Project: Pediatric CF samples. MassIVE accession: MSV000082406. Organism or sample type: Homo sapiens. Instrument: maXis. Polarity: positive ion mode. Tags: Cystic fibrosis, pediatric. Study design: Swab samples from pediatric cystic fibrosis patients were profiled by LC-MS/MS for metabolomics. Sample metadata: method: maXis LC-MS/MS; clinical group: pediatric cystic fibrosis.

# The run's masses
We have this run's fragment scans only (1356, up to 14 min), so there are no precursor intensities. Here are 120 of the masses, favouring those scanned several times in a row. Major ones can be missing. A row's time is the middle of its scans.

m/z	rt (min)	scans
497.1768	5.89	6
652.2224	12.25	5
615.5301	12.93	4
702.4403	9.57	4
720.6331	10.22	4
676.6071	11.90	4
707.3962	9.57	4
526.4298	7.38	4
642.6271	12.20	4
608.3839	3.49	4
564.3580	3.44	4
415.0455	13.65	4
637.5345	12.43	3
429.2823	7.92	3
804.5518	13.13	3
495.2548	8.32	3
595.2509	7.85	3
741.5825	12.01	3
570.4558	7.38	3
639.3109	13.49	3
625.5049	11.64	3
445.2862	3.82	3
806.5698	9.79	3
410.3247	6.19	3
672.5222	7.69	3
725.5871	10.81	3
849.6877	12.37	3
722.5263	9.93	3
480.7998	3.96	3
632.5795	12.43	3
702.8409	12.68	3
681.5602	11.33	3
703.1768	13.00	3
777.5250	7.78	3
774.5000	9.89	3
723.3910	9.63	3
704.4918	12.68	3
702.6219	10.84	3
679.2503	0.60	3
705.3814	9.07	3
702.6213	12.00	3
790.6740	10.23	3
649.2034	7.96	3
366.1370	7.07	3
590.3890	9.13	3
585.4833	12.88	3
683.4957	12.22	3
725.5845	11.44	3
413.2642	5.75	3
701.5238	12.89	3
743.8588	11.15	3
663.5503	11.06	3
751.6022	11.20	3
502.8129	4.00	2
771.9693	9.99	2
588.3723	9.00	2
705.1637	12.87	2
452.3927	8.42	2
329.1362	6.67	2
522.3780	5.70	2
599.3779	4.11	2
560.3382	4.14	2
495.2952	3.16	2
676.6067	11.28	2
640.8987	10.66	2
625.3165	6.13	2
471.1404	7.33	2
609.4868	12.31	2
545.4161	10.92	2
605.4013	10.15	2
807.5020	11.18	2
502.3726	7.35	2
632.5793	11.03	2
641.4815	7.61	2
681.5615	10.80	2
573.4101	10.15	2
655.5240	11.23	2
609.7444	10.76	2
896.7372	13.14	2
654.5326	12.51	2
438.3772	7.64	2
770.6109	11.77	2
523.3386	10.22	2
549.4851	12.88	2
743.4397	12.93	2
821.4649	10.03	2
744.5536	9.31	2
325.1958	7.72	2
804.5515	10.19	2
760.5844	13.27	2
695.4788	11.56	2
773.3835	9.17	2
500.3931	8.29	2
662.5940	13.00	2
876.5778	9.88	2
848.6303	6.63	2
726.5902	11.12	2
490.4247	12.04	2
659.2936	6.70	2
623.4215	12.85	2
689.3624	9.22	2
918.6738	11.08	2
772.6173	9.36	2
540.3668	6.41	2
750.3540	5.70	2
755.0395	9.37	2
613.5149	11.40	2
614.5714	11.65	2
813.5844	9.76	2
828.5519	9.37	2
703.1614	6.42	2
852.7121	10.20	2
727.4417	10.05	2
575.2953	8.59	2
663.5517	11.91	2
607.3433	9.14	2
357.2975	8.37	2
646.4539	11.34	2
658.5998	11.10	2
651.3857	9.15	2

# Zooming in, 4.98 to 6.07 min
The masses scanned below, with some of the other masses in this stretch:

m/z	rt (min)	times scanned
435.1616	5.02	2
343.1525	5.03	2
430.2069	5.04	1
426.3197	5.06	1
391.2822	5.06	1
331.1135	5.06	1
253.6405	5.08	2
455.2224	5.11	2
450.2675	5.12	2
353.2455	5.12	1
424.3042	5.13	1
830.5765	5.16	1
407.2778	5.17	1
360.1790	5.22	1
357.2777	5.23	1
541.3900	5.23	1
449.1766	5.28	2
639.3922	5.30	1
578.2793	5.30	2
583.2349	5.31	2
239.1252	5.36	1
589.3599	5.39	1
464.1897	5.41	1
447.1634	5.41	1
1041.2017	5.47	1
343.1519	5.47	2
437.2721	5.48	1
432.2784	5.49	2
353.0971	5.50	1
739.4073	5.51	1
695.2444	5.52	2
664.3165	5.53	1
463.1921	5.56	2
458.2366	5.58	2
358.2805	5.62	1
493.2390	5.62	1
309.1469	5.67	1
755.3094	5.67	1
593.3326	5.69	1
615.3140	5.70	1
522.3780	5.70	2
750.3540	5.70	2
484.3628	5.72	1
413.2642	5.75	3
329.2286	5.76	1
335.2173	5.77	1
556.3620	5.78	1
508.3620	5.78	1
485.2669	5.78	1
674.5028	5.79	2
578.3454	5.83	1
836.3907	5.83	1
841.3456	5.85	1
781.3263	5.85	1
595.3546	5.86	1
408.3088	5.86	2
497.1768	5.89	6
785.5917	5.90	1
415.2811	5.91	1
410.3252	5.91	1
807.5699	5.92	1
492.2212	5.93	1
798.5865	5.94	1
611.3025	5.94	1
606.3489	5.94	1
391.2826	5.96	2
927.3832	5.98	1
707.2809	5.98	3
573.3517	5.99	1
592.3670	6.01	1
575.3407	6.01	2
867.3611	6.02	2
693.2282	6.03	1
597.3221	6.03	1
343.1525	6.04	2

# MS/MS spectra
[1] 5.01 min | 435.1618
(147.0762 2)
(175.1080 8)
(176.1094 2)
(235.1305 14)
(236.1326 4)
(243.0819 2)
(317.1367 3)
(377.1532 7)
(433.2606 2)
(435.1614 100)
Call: Ion formula probably C20H28NaO9+. A better scan would help confirm this.

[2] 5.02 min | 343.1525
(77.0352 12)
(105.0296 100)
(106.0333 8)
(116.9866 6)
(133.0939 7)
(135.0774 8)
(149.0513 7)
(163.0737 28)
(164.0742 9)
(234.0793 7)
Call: Ion formula C20H23O5+; adduct and structure open. Much of the strong signal is not assigned to this ion.

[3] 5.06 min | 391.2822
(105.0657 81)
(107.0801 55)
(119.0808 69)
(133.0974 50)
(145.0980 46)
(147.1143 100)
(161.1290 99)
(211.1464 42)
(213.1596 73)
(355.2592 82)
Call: Ion formula probably C24H39O4+. Another ion of the same compound would help confirm this. Much of the strong signal is not assigned to this ion.

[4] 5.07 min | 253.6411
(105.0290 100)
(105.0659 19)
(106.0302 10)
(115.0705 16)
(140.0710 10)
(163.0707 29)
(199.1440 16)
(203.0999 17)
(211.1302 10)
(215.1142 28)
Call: Unknown.

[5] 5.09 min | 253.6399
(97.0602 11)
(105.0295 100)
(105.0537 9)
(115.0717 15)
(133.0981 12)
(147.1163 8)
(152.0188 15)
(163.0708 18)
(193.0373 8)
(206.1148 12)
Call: Not annotated.

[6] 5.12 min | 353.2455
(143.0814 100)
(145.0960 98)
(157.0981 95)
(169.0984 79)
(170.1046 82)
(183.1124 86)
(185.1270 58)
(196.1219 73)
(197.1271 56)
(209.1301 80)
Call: Ion formula C24H33O2+; adduct and structure open. Possibly formed in the source. Much of the strong signal is not assigned to this ion.

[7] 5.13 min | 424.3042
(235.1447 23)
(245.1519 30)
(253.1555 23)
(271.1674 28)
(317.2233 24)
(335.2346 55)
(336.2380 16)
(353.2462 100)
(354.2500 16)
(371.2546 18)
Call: Ion formula probably C24H42NO5+. Another ion of the same compound would help confirm this. Much of the strong signal is not assigned to this ion.

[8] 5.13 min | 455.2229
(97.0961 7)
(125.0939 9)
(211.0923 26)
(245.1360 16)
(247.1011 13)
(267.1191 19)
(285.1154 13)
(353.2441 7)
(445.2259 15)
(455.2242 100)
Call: Ion formula probably C21H36NaO9+. Another ion of the same compound would help confirm this.

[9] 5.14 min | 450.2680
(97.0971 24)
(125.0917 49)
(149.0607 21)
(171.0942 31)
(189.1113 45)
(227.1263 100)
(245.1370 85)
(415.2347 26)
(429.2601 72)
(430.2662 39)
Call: Ion formula probably C21H40NO9+.

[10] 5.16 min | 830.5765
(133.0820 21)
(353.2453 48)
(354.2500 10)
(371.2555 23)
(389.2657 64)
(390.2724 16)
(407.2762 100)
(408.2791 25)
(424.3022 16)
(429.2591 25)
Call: Ion formula C48H80NO10+; adduct and structure open. Another ion of the same compound would help confirm this. Estimated probability 0.94.
Fragment ions:
  407.2762 = C24H39O5+
  389.2657 = C24H37O4+
  371.2555 = C24H35O3+
  353.2453 = C24H33O2+

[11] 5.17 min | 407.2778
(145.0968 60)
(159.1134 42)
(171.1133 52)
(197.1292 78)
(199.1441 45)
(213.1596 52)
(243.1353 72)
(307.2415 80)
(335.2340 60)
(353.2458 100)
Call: Ion formula C24H39O5+; adduct and structure open. A better scan would help confirm this. Much of the strong signal is not assigned to this ion.

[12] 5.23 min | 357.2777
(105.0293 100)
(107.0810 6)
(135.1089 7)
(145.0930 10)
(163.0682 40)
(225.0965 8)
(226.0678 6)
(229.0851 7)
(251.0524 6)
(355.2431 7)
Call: Low-mass fragments fit 107.0810 C3H11N2O2+.

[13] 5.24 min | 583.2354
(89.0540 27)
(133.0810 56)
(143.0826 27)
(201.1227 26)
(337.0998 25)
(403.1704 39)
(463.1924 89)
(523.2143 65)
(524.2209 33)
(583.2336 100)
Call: Ion formula C26H40NaO13+; adduct and structure open. A better scan would help confirm this. Estimated probability 0.91.
Fragment ions:
  583.2336 = C26H40NaO13+ precursor
  523.2143 = C24H36NaO11+
  463.1924 = C22H32NaO9+
  403.1704 = C20H28NaO7+

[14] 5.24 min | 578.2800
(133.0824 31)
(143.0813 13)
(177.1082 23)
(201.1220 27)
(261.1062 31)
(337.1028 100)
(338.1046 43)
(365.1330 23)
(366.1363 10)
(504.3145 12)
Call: Ion formula probably C26H44NO13+. Another ion of the same compound would help confirm this.

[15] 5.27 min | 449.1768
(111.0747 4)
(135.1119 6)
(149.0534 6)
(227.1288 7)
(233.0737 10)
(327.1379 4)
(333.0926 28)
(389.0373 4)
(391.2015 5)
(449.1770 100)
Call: Ion formula probably C21H30NaO9+. A better scan would help confirm this.

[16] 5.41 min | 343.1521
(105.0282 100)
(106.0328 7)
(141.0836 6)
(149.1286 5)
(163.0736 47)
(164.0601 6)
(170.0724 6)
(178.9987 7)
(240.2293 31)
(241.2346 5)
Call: Ion formula C20H23O5+; adduct and structure open. Much of the strong signal is not assigned to this ion.

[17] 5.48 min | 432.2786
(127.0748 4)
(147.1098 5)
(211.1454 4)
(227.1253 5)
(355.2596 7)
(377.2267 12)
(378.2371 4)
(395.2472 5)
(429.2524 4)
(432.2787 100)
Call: Unknown.

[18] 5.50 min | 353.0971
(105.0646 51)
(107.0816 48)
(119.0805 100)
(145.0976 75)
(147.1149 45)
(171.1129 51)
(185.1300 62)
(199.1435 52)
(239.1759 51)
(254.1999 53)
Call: Low-mass fragments fit 119.0805 C4H11N2O2+.

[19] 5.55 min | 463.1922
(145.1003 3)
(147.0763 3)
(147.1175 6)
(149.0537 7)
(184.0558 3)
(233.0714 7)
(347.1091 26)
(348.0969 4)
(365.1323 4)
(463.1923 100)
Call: Low-mass fragments fit 147.0763 C5H11N2O3+, 145.1003 C11H13+.

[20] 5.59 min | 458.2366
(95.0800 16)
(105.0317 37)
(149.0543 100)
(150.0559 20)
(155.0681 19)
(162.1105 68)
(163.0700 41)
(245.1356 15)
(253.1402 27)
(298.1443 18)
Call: No confident match or formula.

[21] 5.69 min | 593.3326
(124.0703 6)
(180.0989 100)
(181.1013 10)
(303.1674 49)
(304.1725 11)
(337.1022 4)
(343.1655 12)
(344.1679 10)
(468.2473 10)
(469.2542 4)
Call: [M+H]+ of C33H44N4O6; best candidate, uncertain: Urobilinogen, CCC1=C(C)C(Cc2[nH]c(Cc3[nH]c(CC4NC(=O)C(C)=C4CC)c(C)c3CCC(=O)O)c(CCC(=O)O)c2C)NC1=O. Estimated probability 0.68. Class: Tetrapyrroles and derivatives.
Fragment ions:
  468.2473 = C26H34N3O5+
  343.1655 = C19H23N2O4+
Candidates for C33H44N4O6 [M+H]+, with the chance of each:
  Urobilinogen, CCC1=C(C)C(Cc2[nH]c(Cc3[nH]c(CC4NC(=O)C(C)=C4CC)c(C)c3CCC(=O)O)c(CCC(=O)O)c2C)NC1=O (0.68)
  CCC1=C(C)C(Cc2[nH]c(Cc3[nH]c(CC4NC(=O)C(CC)=C4C)c(C)c3CCC(=O)O)c(CCC(=O)O)c2C)NC1=O (0.06)
  other (0.26)

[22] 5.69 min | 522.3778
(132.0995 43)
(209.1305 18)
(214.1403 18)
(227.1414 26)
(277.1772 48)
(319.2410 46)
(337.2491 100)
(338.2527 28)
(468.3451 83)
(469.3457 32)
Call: Ion formula probably C30H52NO6+. A better scan would help confirm this.

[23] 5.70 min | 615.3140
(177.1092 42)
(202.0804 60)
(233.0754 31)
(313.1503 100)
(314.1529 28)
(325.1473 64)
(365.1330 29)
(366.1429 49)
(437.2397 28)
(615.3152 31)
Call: Appears at about the same time as scan 21, and together they fit one molecule, C33H44N4O6, as [M+H]+ there and [M+Na]+ here. The ion is then C33H44N4NaO6+.
Fragment ions:
  615.3152 = C33H44N4NaO6+ precursor
  325.1473 = C12H22N4NaO5+
  233.0754 = C8H13N2O6+
Candidates for C33H44N4O6 [M+Na]+, with the chance of each:
  CCC1=C(C)C(Cc2[nH]c(Cc3[nH]c(CC4NC(=O)C(CC)=C4C)c(C)c3CCC(=O)O)c(CCC(=O)O)c2C)NC1=O (0.22)
  Urobilinogen, CCC1=C(C)C(Cc2[nH]c(Cc3[nH]c(CC4NC(=O)C(C)=C4CC)c(C)c3CCC(=O)O)c(CCC(=O)O)c2C)NC1=O (0.21)
  other (0.57)

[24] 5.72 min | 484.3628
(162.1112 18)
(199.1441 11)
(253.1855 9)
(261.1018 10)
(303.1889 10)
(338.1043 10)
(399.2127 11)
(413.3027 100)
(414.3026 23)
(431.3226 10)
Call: Likely formula C27H46O6 ([M+NH4]+, ion C27H50NO6+). Estimated probability 0.77.
Fragment ions:
  413.3027 = C27H41O3+
  162.1112 = C7H16NO3+
Candidates for C27H46O6 [M+NH4]+, with the chance of each:
  CC(CCC(O)C(C)C(=O)O)C1CCC2C3C(O)CC4CC(O)CCC4(C)C3CC(O)C12C (0.14)
  CC(CC(O)CC(C)C1CCC2C3C(O)CC4CC(O)CCC4(C)C3CC(O)C12C)C(=O)O (0.07)
  CC(CCC(O)C(C)C1CCC2C3C(O)CC4CC(O)CCC4(C)C3CC(O)C12C)C(=O)O (0.07)
  COCCOC(=O)CCC(C)C1CCC2C3C(O)CC4CC(O)CCC4(C)C3CC(O)C12C (0.06)
  CC(CCCC(C)C1CCC2C3C(O)C(O)C4CC(O)CCC4(C)C3CC(O)C12C)C(=O)O (0.05)
  other (0.61)

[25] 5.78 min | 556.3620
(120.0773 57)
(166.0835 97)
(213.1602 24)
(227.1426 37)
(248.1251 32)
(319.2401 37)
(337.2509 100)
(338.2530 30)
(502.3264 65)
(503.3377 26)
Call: C33H49NO6, [M+H]+: Phe-CA or an isomer (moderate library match). CC(CCC(=O)NC(Cc1ccccc1)C(=O)O)C1CCC2C3C(O)CC4CC(O)CCC4(C)C3CC(O)C12C.
Fragment ions:
  502.3264 = C30H46O6+•
  337.2509 = C24H33O+
  319.2401 = C24H31+
  227.1426 = C16H19O+

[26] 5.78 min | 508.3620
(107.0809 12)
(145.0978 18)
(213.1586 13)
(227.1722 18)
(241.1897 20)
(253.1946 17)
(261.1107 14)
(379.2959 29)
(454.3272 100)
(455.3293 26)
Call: Ion formula probably C29H50NO6+.

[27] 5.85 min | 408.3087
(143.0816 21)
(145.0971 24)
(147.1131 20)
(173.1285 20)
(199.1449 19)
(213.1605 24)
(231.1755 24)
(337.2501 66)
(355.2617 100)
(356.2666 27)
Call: Ion formula C24H42NO4+; adduct and structure open. Much of the strong signal is not assigned to this ion.

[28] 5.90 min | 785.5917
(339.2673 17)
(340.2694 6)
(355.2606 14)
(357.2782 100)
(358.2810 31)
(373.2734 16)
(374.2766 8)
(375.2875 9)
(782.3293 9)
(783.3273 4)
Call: Ion formula probably C48H81O8+. Another ion of the same compound would help confirm this. Estimated probability 0.57.
Fragment ions:
  375.2875 = C24H39O3+
  373.2734 = C24H37O3+
  357.2782 = C24H37O2+
  355.2606 = C24H35O2+
  339.2673 = C24H35O+

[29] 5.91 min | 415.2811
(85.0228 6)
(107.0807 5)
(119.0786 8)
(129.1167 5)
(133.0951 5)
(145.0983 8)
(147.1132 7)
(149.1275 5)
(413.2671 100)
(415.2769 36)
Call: Ion formula probably C24H40NaO4+.

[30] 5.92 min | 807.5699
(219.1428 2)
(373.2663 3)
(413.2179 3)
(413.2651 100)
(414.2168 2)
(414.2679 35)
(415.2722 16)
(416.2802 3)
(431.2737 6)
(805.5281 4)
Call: [2M+Na]+ of C24H40O4; a weak lead is Deoxycholic acid, CC(CCC(=O)O)C1CCC2C3CCC4CC(O)CCC4(C)C3CC(O)C12C or something close to it. Another ion of the same compound would help confirm this. Estimated probability 0.50.
Fragment ions:
  413.2651 = C24H38NaO4+

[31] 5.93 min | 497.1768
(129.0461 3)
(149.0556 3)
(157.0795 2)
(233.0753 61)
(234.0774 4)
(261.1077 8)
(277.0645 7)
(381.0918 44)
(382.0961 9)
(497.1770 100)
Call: Ion formula probably C25H30NaO9+. A better scan would help confirm this.

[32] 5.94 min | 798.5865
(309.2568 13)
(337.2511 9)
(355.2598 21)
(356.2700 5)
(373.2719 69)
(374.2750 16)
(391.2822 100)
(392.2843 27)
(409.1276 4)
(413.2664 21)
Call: Ion formula C48H80NO8+; adduct and structure open. Another ion of the same compound would help confirm this. Estimated probability 0.96.
Fragment ions:
  413.2664 = C26H37O4+
  391.2822 = C24H39O4+
  373.2719 = C24H37O3+
  337.2511 = C24H33O+
  309.2568 = C23H33+

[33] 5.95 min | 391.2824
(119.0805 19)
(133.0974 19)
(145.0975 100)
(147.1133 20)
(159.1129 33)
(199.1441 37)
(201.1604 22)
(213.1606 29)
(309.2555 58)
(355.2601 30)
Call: Ion formula C24H39O4+; adduct and structure open. A better scan would help confirm this. Much of the strong signal is not assigned to this ion.

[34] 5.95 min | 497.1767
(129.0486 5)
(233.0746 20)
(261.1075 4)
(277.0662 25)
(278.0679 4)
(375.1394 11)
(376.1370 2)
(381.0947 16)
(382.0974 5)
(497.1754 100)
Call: Ion formula probably C25H30NaO9+. A better scan would help confirm this. Estimated probability 0.78.
Fragment ions:
  497.1754 = C25H30NaO9+ precursor
  381.0947 = C19H18NaO7+
  375.1394 = C18H24NaO7+
  277.0662 = C12H14NaO6+

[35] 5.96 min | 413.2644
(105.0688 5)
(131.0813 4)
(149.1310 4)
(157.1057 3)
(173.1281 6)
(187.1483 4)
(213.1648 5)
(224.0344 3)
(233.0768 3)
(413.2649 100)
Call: Ion formula probably C24H38NaO4+.

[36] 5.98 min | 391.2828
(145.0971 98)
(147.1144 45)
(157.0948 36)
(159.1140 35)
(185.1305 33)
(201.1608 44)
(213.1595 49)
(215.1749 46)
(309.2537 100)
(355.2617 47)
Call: Ion formula C24H39O4+; adduct and structure open. Much of the strong signal is not assigned to this ion.

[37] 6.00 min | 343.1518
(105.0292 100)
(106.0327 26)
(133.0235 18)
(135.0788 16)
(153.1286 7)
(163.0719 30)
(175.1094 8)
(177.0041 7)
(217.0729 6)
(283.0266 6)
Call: Ion formula probably C20H23O5+. A better scan would help confirm this. Much of the strong signal is not assigned to this ion.

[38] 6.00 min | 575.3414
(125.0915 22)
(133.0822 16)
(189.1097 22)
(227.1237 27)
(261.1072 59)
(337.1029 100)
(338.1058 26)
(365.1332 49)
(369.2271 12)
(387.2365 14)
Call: Ion formula probably C29H51O11+. A better scan would help confirm this. Much of the strong signal is not assigned to this ion.

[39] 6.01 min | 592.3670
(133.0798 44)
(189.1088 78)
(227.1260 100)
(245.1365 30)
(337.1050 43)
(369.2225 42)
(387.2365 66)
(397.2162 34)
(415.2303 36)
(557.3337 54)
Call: Ion formula C29H54NO11+; adduct and structure open. A better scan would help confirm this.

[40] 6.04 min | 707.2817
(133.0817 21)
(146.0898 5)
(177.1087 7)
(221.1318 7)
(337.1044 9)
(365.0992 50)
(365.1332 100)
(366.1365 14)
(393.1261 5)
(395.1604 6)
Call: Ion formula probably C40H44NaO10+. A better scan would help confirm this. Estimated probability 0.72.
Fragment ions:
  395.1604 = C25H24NaO3+
  221.1318 = C17H17+

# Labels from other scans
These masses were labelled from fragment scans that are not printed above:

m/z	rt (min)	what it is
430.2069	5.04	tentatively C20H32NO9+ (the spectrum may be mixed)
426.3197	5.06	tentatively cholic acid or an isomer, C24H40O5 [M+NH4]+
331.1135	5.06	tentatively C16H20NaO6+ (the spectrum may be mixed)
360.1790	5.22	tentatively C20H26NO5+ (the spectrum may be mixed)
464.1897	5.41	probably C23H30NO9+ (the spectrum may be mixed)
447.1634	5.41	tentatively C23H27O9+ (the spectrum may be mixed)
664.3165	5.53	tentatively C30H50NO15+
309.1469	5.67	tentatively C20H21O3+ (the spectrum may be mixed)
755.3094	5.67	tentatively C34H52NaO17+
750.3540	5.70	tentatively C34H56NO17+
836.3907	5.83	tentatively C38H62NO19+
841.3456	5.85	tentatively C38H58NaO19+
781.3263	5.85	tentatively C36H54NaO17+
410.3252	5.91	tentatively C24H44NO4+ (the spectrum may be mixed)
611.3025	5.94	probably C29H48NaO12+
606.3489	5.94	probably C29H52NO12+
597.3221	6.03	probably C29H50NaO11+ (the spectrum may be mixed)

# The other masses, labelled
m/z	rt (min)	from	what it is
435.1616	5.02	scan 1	tentatively C20H28NaO9+
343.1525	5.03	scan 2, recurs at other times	probably C20H23O5+ (the spectrum may be mixed) (perhaps background, or a peak's tail)
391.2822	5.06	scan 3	tentatively C24H39O4+ (the spectrum may be mixed)
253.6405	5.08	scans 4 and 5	unassigned
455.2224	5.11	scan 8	tentatively C21H36NaO9+
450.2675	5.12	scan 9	tentatively C21H40NO9+
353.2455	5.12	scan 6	probably C24H33O2+ (the spectrum may be mixed)
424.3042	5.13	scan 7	tentatively C24H42NO5+ (the spectrum may be mixed)
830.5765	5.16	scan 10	probably C48H80NO10+
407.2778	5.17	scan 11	probably C24H39O5+ (the spectrum may be mixed)
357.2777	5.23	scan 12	unassigned
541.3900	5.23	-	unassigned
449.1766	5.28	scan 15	tentatively C21H30NaO9+
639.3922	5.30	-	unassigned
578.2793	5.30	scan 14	tentatively C26H44NO13+
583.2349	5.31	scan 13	probably C26H40NaO13+
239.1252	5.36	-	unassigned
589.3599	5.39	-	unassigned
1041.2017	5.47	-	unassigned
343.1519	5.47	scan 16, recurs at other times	probably C20H23O5+ (the spectrum may be mixed) (perhaps background, or a peak's tail)
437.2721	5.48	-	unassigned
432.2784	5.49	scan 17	unassigned
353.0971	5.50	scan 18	unassigned
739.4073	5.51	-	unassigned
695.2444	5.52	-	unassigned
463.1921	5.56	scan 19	unassigned
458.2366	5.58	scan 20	unassigned
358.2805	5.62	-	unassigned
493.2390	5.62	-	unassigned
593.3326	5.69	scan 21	tentatively Urobilinogen, C33H44N4O6 [M+H]+
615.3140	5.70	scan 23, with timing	probably [M+Na]+ of the molecule that gives 593.3326 (tentatively Urobilinogen)
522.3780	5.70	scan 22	tentatively C30H52NO6+
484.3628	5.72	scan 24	probably C27H46O6 [M+NH4]+
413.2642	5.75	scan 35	tentatively C24H38NaO4+
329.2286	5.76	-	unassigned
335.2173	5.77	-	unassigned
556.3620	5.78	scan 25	tentatively Phe-CA or an isomer, C33H49NO6 [M+H]+
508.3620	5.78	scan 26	tentatively C29H50NO6+
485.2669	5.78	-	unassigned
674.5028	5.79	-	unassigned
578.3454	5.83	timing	probably [M+Na]+ of the molecule that gives 556.3620 (tentatively Phe-CA or an isomer)
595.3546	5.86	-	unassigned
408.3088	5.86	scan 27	probably C24H42NO4+ (the spectrum may be mixed)
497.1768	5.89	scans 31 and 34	tentatively C25H30NaO9+
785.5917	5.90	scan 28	tentatively C48H81O8+
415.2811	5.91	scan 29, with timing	probably [M+Na]+ of the molecule that gives 807.5699 (tentatively Deoxycholic acid or an isomer)
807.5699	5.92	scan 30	tentatively Deoxycholic acid or an isomer, C24H40O4 [2M+Na]+
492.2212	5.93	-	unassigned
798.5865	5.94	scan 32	probably C48H80NO8+
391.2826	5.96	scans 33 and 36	probably C24H39O4+ (the spectrum may be mixed)
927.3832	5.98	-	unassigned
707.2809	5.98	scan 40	tentatively C40H44NaO10+
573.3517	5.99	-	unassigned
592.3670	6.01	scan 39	probably C29H54NO11+
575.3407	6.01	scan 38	tentatively C29H51O11+ (the spectrum may be mixed)
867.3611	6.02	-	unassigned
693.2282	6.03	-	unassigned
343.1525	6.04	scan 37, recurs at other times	tentatively C20H23O5+ (the spectrum may be mixed) (perhaps background, or a peak's tail)

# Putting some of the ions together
- At 5.69 min, 2 masses probably come from one molecule, tentatively Urobilinogen (C33H44N4O6): 593.3326 [M+H]+ and 615.3140 [M+Na]+.
- At 5.78 min, 2 masses probably come from one molecule, tentatively Phe-CA or an isomer (C33H49NO6): 556.3620 [M+H]+ and 578.3454 [M+Na]+.
- At 5.92 min, 2 masses probably come from one molecule, tentatively Deoxycholic acid or an isomer (C24H40O4): 807.5699 [2M+Na]+ and 415.2811 [M+Na]+.